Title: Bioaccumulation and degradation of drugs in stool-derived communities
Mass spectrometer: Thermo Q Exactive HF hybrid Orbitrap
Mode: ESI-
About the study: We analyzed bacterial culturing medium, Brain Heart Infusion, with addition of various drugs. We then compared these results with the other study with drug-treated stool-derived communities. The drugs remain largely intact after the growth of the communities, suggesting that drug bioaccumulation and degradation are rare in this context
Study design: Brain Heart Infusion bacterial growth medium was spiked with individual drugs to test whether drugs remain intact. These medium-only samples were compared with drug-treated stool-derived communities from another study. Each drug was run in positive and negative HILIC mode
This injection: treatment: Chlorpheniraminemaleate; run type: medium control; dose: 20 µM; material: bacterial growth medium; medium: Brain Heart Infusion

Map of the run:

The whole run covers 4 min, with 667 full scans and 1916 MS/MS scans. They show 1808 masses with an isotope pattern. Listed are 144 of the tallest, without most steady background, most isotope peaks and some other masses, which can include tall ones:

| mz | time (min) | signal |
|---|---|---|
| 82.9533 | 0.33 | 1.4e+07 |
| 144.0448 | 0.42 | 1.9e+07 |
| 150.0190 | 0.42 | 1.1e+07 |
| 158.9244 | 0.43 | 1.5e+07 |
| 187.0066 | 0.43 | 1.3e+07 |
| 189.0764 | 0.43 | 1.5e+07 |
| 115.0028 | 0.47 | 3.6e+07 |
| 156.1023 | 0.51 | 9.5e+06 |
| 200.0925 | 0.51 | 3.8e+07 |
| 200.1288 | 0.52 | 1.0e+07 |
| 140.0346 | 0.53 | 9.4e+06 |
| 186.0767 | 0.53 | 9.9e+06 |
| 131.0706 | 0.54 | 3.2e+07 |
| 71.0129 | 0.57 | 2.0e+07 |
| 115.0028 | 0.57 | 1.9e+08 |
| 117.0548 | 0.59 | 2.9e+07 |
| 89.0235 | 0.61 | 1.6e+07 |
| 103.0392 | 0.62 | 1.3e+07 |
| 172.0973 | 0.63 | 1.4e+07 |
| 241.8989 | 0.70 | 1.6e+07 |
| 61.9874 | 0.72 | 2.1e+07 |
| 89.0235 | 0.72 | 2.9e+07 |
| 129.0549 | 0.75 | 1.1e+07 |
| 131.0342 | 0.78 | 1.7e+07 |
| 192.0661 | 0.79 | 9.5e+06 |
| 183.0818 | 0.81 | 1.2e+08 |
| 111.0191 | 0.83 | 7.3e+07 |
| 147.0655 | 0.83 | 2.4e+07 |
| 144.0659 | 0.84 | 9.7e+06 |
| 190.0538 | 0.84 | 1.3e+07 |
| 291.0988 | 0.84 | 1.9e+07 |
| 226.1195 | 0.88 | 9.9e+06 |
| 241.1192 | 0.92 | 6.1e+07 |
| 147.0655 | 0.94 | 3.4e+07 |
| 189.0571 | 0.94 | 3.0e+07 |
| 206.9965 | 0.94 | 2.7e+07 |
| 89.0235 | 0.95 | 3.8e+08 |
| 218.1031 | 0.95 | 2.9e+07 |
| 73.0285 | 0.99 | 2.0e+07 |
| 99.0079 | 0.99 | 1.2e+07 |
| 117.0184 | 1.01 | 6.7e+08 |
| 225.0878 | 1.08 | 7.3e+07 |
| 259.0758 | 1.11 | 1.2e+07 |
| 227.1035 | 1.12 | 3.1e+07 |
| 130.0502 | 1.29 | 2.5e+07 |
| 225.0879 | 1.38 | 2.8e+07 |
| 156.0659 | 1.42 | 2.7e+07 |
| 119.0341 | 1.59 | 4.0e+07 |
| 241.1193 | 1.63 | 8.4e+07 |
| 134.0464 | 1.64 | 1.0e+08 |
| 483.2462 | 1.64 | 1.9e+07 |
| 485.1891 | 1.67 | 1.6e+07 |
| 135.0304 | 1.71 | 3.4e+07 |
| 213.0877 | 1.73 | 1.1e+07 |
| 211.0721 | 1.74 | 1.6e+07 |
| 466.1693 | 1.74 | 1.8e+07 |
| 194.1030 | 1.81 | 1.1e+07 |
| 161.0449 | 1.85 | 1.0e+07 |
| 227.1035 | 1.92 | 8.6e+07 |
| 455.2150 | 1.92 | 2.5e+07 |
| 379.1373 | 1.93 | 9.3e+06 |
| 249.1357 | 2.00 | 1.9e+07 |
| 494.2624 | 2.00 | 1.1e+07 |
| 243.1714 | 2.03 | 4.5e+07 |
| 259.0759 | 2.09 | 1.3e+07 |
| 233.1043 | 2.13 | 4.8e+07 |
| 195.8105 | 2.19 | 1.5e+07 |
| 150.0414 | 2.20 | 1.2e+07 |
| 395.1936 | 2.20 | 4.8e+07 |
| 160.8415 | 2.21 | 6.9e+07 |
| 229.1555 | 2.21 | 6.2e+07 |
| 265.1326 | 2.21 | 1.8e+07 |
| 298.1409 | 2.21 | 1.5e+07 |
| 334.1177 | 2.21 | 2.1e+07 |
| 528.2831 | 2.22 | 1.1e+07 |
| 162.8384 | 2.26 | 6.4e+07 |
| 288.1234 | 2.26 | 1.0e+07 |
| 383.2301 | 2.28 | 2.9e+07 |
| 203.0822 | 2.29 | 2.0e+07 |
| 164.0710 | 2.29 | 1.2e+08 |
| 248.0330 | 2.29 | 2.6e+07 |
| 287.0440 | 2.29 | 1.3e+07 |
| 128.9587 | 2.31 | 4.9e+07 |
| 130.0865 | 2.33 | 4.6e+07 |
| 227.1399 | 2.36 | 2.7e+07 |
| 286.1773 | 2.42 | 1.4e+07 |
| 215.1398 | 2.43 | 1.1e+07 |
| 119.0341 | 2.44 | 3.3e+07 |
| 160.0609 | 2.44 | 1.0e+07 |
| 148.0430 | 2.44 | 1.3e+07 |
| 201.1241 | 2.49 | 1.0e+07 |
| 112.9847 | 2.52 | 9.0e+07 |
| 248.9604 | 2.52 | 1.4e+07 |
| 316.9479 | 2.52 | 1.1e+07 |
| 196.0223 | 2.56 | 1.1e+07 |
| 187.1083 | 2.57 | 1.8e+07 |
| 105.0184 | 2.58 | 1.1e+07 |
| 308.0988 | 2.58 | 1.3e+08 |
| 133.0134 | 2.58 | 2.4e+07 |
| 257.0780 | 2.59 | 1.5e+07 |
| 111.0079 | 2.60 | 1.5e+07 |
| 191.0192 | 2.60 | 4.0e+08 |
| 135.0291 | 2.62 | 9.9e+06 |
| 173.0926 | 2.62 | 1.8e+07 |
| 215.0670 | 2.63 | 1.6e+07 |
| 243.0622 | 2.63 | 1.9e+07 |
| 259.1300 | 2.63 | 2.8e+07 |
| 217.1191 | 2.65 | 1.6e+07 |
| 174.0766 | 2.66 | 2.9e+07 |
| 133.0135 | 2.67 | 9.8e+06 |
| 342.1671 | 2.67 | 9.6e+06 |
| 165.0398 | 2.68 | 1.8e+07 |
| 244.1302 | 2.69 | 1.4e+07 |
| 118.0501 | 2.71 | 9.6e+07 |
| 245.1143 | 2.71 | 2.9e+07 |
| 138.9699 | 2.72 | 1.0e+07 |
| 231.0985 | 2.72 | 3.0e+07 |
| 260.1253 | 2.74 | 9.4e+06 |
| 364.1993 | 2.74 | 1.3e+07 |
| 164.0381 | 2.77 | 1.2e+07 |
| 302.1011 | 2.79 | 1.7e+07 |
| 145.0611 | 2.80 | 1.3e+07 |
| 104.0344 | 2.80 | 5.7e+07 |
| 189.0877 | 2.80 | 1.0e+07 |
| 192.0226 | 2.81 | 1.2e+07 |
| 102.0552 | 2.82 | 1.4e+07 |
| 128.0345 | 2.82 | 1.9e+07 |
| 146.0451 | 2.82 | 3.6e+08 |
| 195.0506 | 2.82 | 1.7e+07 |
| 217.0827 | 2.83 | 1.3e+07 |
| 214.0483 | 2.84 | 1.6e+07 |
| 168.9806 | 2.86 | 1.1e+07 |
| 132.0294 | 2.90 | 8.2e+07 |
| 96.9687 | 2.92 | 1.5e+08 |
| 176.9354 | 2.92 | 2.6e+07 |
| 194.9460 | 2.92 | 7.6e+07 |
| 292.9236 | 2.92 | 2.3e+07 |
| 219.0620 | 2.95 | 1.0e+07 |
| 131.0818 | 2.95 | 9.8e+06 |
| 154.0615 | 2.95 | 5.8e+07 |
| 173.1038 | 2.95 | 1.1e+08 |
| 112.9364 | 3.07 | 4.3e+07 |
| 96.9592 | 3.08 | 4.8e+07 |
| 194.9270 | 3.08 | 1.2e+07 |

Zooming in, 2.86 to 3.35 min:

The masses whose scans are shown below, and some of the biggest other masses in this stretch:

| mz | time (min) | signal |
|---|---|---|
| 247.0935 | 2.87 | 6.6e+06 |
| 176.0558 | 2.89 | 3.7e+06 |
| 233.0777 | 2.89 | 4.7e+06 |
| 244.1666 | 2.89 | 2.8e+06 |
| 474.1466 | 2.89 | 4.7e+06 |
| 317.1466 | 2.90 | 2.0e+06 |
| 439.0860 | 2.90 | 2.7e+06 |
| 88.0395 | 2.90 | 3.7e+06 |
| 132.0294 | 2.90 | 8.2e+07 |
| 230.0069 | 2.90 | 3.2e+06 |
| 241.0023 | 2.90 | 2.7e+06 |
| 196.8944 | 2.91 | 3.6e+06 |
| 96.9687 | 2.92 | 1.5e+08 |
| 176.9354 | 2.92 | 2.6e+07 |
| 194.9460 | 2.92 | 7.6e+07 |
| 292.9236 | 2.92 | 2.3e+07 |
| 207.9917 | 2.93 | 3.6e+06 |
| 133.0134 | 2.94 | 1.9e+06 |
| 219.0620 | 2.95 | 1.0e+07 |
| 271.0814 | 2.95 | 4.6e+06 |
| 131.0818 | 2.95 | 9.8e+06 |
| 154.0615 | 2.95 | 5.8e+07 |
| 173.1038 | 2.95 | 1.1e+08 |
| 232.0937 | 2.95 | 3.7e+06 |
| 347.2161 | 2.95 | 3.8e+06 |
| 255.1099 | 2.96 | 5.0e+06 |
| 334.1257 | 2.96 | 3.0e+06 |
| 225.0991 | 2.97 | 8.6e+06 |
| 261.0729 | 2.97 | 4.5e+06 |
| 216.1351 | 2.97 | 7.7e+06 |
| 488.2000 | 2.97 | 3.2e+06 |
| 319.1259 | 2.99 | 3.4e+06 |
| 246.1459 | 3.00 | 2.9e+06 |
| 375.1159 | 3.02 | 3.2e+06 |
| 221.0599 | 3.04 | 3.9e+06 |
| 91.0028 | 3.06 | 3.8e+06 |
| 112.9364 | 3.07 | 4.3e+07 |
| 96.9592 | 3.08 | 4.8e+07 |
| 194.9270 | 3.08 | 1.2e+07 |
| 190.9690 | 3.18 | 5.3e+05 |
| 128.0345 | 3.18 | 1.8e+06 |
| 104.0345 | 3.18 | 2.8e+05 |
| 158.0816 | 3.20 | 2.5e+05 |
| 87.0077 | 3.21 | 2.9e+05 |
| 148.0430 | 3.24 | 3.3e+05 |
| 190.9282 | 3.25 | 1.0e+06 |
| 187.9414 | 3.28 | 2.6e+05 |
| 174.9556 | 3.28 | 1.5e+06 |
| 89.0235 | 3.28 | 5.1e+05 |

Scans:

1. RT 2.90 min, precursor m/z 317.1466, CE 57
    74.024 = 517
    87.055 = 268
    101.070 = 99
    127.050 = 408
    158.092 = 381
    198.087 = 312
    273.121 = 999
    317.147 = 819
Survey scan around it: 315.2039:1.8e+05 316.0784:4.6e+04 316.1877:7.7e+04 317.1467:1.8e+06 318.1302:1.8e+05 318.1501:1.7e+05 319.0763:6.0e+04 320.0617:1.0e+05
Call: Likely formula C12H22N4O6 ([M-H]-, ion C12H21N4O6-).
Possible structures for C12H22N4O6 [M-H]- (probability): Ala-Gln-Thr, CC(N)C(=O)NC(CCC(N)=O)C(=O)NC(C(=O)O)C(C)O, p=0.07 | Gln-Ala-Thr, CC(NC(=O)C(N)CCC(N)=O)C(=O)NC(C(=O)O)C(C)O, p=0.03 | not listed, p=0.90
Peaks: m/z 74.024 C2H4NO2- | m/z 87.055 C3H7N2O- | m/z 101.070 C4H9N2O- | m/z 127.050 C5H7N2O2- | m/z 158.092 C6H12N3O2- | m/z 198.087 C8H12N3O3- | m/z 273.121 C10H17N4O5- (loss of C2H4O) | m/z 317.147 precursor

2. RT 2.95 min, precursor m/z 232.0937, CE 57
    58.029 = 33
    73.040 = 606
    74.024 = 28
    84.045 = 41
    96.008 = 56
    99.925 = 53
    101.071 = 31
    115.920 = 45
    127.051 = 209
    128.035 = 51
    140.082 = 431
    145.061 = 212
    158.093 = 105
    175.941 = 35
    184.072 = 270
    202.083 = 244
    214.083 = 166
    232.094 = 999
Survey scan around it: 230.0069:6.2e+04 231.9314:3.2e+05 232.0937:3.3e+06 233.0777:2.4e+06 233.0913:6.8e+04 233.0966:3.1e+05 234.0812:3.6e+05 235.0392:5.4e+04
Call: The ion is C8H14N3O5-. Class: Carboxylic acids and derivatives.
Peaks: m/z 58.029 C2H4NO- | m/z 73.040 C2H5N2O- | m/z 74.024 C2H4NO2- | m/z 84.045 C4H6NO- | m/z 96.008 C4H2NO2- | m/z 101.071 C4H9N2O- | m/z 127.051 C5H7N2O2- | m/z 128.035 C5H6NO3- | m/z 140.082 C6H10N3O- (loss of C2H4O4) | m/z 145.061 C5H9N2O3- (loss of C3H5NO2) | m/z 158.093 C6H12N3O2- (loss of C2H2O3) | m/z 184.072 C7H10N3O3- (loss of CH4O2) | m/z 202.083 C7H12N3O4- (loss of CH2O) | m/z 214.083 C8H12N3O4- (loss of H2O) | m/z 232.094 precursor

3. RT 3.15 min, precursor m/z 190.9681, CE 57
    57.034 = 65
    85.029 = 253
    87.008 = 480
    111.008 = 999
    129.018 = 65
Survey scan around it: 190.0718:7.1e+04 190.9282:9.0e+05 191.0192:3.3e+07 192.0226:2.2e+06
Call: No confident formula. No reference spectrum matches. The spectrum may be mixed.

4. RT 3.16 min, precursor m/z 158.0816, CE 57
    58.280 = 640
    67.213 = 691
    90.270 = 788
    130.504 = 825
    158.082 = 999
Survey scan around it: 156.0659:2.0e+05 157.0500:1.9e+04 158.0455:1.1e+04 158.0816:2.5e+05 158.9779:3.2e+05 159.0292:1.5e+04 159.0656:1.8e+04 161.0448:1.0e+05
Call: Tentative composition C7H12NO3-. A better scan would help confirm this. Some main peaks are unassigned, so the spectrum may be mixed.

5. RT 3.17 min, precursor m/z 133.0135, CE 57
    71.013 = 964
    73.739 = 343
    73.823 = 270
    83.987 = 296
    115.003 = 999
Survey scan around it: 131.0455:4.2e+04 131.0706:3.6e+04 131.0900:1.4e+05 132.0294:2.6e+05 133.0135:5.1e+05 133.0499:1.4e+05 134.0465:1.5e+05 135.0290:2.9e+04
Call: The ion is C4H5O5-.
Peaks: m/z 71.013 C3H3O2- (loss of CH2O3) | m/z 115.003 C4H3O4- (loss of H2O)

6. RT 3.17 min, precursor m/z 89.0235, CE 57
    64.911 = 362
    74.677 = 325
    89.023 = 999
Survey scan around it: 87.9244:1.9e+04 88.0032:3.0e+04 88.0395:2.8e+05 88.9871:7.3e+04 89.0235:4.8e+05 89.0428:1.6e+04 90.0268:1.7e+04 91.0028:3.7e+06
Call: Tentative composition C3H5O3-. May be an in-source fragment.

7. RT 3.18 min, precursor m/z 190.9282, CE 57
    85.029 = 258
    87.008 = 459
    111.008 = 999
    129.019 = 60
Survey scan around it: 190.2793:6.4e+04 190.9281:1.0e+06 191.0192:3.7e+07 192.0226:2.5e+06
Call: Reads as inorganic or metal-containing ion. A better scan would help confirm this. The spectrum may be mixed.

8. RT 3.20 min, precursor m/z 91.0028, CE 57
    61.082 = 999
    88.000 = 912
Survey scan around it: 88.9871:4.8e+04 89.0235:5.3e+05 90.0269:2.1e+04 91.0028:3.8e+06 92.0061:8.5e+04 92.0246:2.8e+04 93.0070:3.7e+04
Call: Tentative composition C2H3O4-. May be an in-source fragment.

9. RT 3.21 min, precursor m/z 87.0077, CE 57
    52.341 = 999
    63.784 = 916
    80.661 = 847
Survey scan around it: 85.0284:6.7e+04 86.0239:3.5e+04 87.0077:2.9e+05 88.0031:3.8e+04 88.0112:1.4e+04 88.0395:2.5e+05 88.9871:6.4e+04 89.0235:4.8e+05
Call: Tentative composition C3H3O3-. This ion alone may not settle the call. Some main peaks are unassigned, so the spectrum may be mixed.

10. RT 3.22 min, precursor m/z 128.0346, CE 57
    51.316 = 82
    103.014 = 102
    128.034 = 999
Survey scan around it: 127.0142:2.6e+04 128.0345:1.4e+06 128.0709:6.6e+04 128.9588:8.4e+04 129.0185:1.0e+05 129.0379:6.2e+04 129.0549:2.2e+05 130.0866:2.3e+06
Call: The ion is C5H6NO3-. A better scan would help confirm this.

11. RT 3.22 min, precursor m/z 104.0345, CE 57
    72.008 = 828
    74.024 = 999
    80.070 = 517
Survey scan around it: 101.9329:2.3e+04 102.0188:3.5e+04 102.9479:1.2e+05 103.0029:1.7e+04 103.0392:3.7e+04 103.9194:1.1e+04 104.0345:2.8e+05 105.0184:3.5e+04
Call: Likely formula C3H7NO3 ([M-H]-, ion C3H6NO3-).
Possible structures for C3H7NO3 [M-H]- (probability): SERINE, NC(CO)C(=O)O, p=0.16 | 2,3-dihydroxypropanamide, NC(=O)C(O)CO, p=0.03 | not listed, p=0.81
Peaks: m/z 72.008 C2H2NO2- (loss of CH4O) | m/z 74.024 C2H4NO2- (loss of CH2O)

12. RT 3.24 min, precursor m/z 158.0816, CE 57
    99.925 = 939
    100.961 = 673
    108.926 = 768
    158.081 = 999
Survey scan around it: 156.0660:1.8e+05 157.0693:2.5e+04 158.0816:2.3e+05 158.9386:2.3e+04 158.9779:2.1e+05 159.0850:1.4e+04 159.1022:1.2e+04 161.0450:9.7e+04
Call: Tentative composition C7H12NO3-. A better scan would help confirm this. Some main peaks are unassigned, so the spectrum may be mixed.

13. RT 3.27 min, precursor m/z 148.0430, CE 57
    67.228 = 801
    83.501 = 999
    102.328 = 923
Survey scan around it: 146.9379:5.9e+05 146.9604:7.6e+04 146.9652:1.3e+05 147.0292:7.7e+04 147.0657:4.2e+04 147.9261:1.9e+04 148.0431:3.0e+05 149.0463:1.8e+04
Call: Tentative composition C5H8NO4-. The selected precursor is its M+2 isotope peak.

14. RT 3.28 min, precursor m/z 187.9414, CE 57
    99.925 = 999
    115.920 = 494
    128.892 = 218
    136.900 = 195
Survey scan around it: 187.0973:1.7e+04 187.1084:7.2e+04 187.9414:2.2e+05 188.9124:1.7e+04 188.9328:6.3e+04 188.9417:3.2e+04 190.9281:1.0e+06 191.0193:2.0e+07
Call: Reads as inorganic or metal-containing ion.

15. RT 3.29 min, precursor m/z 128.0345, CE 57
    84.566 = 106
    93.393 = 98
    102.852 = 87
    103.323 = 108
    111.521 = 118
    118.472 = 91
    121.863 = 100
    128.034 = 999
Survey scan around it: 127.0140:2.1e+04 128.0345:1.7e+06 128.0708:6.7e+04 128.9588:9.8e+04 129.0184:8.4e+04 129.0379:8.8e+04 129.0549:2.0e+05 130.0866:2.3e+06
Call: The ion is C5H6NO3-. A better scan would help confirm this.

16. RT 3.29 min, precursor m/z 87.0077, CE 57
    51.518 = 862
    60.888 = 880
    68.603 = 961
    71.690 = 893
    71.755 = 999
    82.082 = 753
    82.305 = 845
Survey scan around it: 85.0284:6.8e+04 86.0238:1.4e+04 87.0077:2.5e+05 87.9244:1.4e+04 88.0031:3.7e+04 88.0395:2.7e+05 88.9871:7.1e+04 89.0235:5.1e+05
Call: Tentative composition C3H3O3-. This ion alone may not settle the call. Some main peaks are unassigned, so the spectrum may be mixed.

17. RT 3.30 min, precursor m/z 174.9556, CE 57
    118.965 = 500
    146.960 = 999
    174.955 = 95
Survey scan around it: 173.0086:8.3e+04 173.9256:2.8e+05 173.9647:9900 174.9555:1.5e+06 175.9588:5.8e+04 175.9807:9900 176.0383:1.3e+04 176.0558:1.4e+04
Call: Reads as inorganic or metal-containing ion. A better scan would help confirm this.

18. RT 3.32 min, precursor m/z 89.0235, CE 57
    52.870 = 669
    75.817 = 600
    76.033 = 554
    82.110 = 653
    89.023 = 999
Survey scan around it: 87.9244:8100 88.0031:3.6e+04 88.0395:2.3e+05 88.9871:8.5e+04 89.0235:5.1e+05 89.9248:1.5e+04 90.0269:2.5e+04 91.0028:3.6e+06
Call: Tentative composition C3H5O3-. May be an in-source fragment. Some main peaks are unassigned, so the spectrum may be mixed.

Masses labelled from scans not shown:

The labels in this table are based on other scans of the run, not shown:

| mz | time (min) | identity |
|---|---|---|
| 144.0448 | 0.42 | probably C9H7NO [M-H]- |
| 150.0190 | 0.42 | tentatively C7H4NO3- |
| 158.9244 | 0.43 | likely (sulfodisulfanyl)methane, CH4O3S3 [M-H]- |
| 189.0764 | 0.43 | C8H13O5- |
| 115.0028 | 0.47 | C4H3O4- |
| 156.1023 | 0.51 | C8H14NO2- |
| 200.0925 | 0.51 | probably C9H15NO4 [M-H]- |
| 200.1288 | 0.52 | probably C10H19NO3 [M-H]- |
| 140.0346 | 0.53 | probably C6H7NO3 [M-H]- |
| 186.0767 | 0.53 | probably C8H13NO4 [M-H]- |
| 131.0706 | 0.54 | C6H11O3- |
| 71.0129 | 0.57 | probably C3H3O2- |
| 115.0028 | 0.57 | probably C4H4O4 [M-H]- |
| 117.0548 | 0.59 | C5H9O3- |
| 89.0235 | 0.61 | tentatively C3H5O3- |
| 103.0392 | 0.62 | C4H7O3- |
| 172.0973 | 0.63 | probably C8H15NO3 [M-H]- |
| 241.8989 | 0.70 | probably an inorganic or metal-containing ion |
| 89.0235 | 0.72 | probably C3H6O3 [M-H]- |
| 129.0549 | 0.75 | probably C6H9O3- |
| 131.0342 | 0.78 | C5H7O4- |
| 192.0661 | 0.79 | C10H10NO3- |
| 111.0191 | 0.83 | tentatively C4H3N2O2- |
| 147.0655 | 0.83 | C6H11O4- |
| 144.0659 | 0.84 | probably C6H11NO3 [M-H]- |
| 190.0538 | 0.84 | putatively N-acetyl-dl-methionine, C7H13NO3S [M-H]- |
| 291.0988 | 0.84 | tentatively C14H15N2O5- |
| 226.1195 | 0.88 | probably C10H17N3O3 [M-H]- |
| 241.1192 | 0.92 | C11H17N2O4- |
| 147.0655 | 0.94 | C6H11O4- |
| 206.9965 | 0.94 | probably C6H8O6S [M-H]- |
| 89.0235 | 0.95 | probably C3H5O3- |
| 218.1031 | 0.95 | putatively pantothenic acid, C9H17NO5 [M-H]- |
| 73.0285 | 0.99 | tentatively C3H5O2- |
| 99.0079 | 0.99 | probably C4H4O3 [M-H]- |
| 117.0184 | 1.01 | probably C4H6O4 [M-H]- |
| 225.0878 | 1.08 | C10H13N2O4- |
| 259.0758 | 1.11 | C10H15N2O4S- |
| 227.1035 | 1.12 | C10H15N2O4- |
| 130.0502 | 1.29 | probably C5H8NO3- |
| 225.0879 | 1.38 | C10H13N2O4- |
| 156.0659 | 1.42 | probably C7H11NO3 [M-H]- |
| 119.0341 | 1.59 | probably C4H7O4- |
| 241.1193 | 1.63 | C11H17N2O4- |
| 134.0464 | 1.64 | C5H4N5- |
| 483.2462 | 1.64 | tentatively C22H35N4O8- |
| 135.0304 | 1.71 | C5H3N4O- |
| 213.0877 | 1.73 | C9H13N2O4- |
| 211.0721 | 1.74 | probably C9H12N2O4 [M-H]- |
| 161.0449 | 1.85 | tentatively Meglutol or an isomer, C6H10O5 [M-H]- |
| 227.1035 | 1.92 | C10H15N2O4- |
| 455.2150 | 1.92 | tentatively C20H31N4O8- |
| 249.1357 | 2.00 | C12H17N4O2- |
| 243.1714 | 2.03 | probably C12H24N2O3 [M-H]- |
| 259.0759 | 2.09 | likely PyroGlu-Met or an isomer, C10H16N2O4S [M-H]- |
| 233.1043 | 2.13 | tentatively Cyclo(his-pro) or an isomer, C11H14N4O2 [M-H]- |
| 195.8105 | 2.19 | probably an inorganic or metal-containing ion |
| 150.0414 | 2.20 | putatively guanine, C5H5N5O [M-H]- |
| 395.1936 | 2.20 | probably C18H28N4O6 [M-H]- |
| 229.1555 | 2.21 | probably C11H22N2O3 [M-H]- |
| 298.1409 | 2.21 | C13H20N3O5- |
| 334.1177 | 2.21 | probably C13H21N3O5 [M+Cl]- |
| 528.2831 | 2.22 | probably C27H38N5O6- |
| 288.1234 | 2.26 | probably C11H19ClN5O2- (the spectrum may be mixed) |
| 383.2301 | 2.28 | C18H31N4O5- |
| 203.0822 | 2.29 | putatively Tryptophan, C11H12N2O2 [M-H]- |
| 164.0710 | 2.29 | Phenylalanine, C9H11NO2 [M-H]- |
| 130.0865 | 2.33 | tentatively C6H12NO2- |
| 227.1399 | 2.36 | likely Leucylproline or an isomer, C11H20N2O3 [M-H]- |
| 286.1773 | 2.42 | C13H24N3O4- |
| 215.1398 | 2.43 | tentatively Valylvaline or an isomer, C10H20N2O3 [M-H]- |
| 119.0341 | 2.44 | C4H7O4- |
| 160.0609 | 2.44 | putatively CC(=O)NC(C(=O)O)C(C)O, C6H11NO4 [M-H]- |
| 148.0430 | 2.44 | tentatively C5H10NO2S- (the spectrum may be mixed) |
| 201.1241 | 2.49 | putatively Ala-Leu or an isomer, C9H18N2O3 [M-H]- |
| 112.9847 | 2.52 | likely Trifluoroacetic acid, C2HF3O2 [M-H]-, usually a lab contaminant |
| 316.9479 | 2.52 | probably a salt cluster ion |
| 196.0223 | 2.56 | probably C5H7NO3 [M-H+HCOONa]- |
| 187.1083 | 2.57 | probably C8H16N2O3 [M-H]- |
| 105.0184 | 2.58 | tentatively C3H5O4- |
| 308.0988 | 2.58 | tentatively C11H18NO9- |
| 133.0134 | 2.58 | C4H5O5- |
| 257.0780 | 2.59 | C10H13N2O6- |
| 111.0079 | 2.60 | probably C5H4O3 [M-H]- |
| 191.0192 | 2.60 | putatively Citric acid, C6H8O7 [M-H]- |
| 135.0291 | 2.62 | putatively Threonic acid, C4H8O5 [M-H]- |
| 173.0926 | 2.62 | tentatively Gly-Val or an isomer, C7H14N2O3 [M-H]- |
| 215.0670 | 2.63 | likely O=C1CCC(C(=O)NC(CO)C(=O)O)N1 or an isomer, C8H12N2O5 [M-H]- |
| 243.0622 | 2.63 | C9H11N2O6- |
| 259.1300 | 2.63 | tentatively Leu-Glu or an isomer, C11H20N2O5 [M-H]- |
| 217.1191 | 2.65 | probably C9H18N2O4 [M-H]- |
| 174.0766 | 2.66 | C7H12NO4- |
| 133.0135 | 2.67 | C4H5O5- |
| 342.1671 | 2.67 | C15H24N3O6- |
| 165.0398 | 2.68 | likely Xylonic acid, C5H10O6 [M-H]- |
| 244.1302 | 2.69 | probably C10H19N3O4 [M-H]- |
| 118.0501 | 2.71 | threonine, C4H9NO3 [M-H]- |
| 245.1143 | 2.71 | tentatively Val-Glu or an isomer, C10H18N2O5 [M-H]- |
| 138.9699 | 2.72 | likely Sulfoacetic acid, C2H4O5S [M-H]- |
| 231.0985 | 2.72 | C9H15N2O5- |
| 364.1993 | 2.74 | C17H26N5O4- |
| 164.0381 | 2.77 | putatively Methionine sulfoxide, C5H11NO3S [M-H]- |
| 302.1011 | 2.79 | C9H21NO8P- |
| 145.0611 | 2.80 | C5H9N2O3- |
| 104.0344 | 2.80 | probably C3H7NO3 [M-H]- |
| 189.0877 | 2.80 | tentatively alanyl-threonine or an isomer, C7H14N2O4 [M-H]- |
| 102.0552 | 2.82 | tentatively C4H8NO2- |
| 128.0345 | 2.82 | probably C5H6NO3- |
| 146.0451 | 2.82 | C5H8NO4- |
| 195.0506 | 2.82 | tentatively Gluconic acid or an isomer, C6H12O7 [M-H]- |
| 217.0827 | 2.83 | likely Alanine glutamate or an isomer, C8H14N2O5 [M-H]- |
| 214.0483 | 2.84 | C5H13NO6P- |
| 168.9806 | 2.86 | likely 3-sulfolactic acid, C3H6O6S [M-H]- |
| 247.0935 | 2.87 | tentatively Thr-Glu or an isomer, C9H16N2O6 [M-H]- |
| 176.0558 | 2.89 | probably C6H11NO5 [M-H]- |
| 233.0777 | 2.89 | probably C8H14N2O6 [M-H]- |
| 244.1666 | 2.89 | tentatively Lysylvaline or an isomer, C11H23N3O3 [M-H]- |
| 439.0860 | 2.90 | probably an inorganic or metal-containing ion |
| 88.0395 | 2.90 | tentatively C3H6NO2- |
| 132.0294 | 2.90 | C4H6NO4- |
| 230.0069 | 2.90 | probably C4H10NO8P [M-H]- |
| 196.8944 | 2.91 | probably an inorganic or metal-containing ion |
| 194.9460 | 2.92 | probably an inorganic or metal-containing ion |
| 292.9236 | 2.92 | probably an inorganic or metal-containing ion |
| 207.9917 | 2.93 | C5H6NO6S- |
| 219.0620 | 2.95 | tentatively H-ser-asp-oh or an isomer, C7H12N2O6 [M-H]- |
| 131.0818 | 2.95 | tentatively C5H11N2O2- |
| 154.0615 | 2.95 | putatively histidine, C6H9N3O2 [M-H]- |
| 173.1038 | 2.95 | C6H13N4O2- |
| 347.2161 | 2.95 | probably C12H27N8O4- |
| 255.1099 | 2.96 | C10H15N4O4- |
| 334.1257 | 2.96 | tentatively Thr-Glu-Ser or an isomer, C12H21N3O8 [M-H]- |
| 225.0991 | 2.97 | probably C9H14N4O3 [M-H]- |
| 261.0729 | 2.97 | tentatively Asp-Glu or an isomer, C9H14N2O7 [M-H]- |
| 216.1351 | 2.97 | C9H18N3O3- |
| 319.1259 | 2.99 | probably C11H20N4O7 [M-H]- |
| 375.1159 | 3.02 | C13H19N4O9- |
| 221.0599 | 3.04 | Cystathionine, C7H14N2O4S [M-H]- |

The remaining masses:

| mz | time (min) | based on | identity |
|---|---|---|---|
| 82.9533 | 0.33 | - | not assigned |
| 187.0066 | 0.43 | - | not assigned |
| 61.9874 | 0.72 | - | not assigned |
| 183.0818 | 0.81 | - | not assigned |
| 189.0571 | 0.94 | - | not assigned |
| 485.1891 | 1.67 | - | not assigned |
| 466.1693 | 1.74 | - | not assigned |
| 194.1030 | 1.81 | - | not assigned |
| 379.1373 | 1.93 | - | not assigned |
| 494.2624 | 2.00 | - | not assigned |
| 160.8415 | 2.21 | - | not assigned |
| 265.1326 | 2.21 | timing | probably [M+Cl]- of the molecule that gives 229.1555 (C11H22N2O3) |
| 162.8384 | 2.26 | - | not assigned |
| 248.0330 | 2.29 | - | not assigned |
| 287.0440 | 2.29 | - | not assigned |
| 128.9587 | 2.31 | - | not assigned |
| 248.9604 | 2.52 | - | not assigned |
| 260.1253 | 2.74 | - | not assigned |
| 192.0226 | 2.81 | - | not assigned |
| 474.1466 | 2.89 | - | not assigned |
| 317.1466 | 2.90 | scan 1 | probably C12H22N4O6 [M-H]- |
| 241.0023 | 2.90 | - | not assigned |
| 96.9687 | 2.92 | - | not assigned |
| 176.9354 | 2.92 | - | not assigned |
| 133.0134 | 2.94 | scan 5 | C4H5O5- |
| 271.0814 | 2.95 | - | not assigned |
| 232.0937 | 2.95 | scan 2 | C8H14N3O5- |
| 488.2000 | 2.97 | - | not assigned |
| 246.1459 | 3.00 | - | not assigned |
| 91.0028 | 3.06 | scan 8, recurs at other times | tentatively C2H3O4- (perhaps background, or a peak's tail) |
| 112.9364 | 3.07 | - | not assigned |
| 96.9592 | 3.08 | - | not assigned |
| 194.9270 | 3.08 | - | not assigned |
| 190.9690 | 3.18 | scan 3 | not assigned |
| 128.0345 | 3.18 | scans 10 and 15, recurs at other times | probably C5H6NO3- (perhaps background, or a peak's tail) |
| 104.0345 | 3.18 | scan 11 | probably C3H7NO3 [M-H]- |
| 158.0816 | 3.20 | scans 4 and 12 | tentatively C7H12NO3- (the spectrum may be mixed) |
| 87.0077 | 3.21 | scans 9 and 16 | tentatively C3H3O3- (the spectrum may be mixed) |
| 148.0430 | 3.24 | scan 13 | perhaps an isotope peak of C5H8NO4- |
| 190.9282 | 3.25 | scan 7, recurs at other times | probably an inorganic or metal-containing ion (perhaps background, or a peak's tail) |
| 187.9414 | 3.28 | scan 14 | probably an inorganic or metal-containing ion |
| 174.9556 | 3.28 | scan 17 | probably an inorganic or metal-containing ion |
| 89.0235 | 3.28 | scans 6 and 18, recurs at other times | tentatively C3H5O3- (perhaps background, or a peak's tail) |

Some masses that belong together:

- At 2.21 min, 2 masses probably come from one molecule, C11H22N2O3: 229.1555 [M-H]- and 265.1326 [M+Cl]-.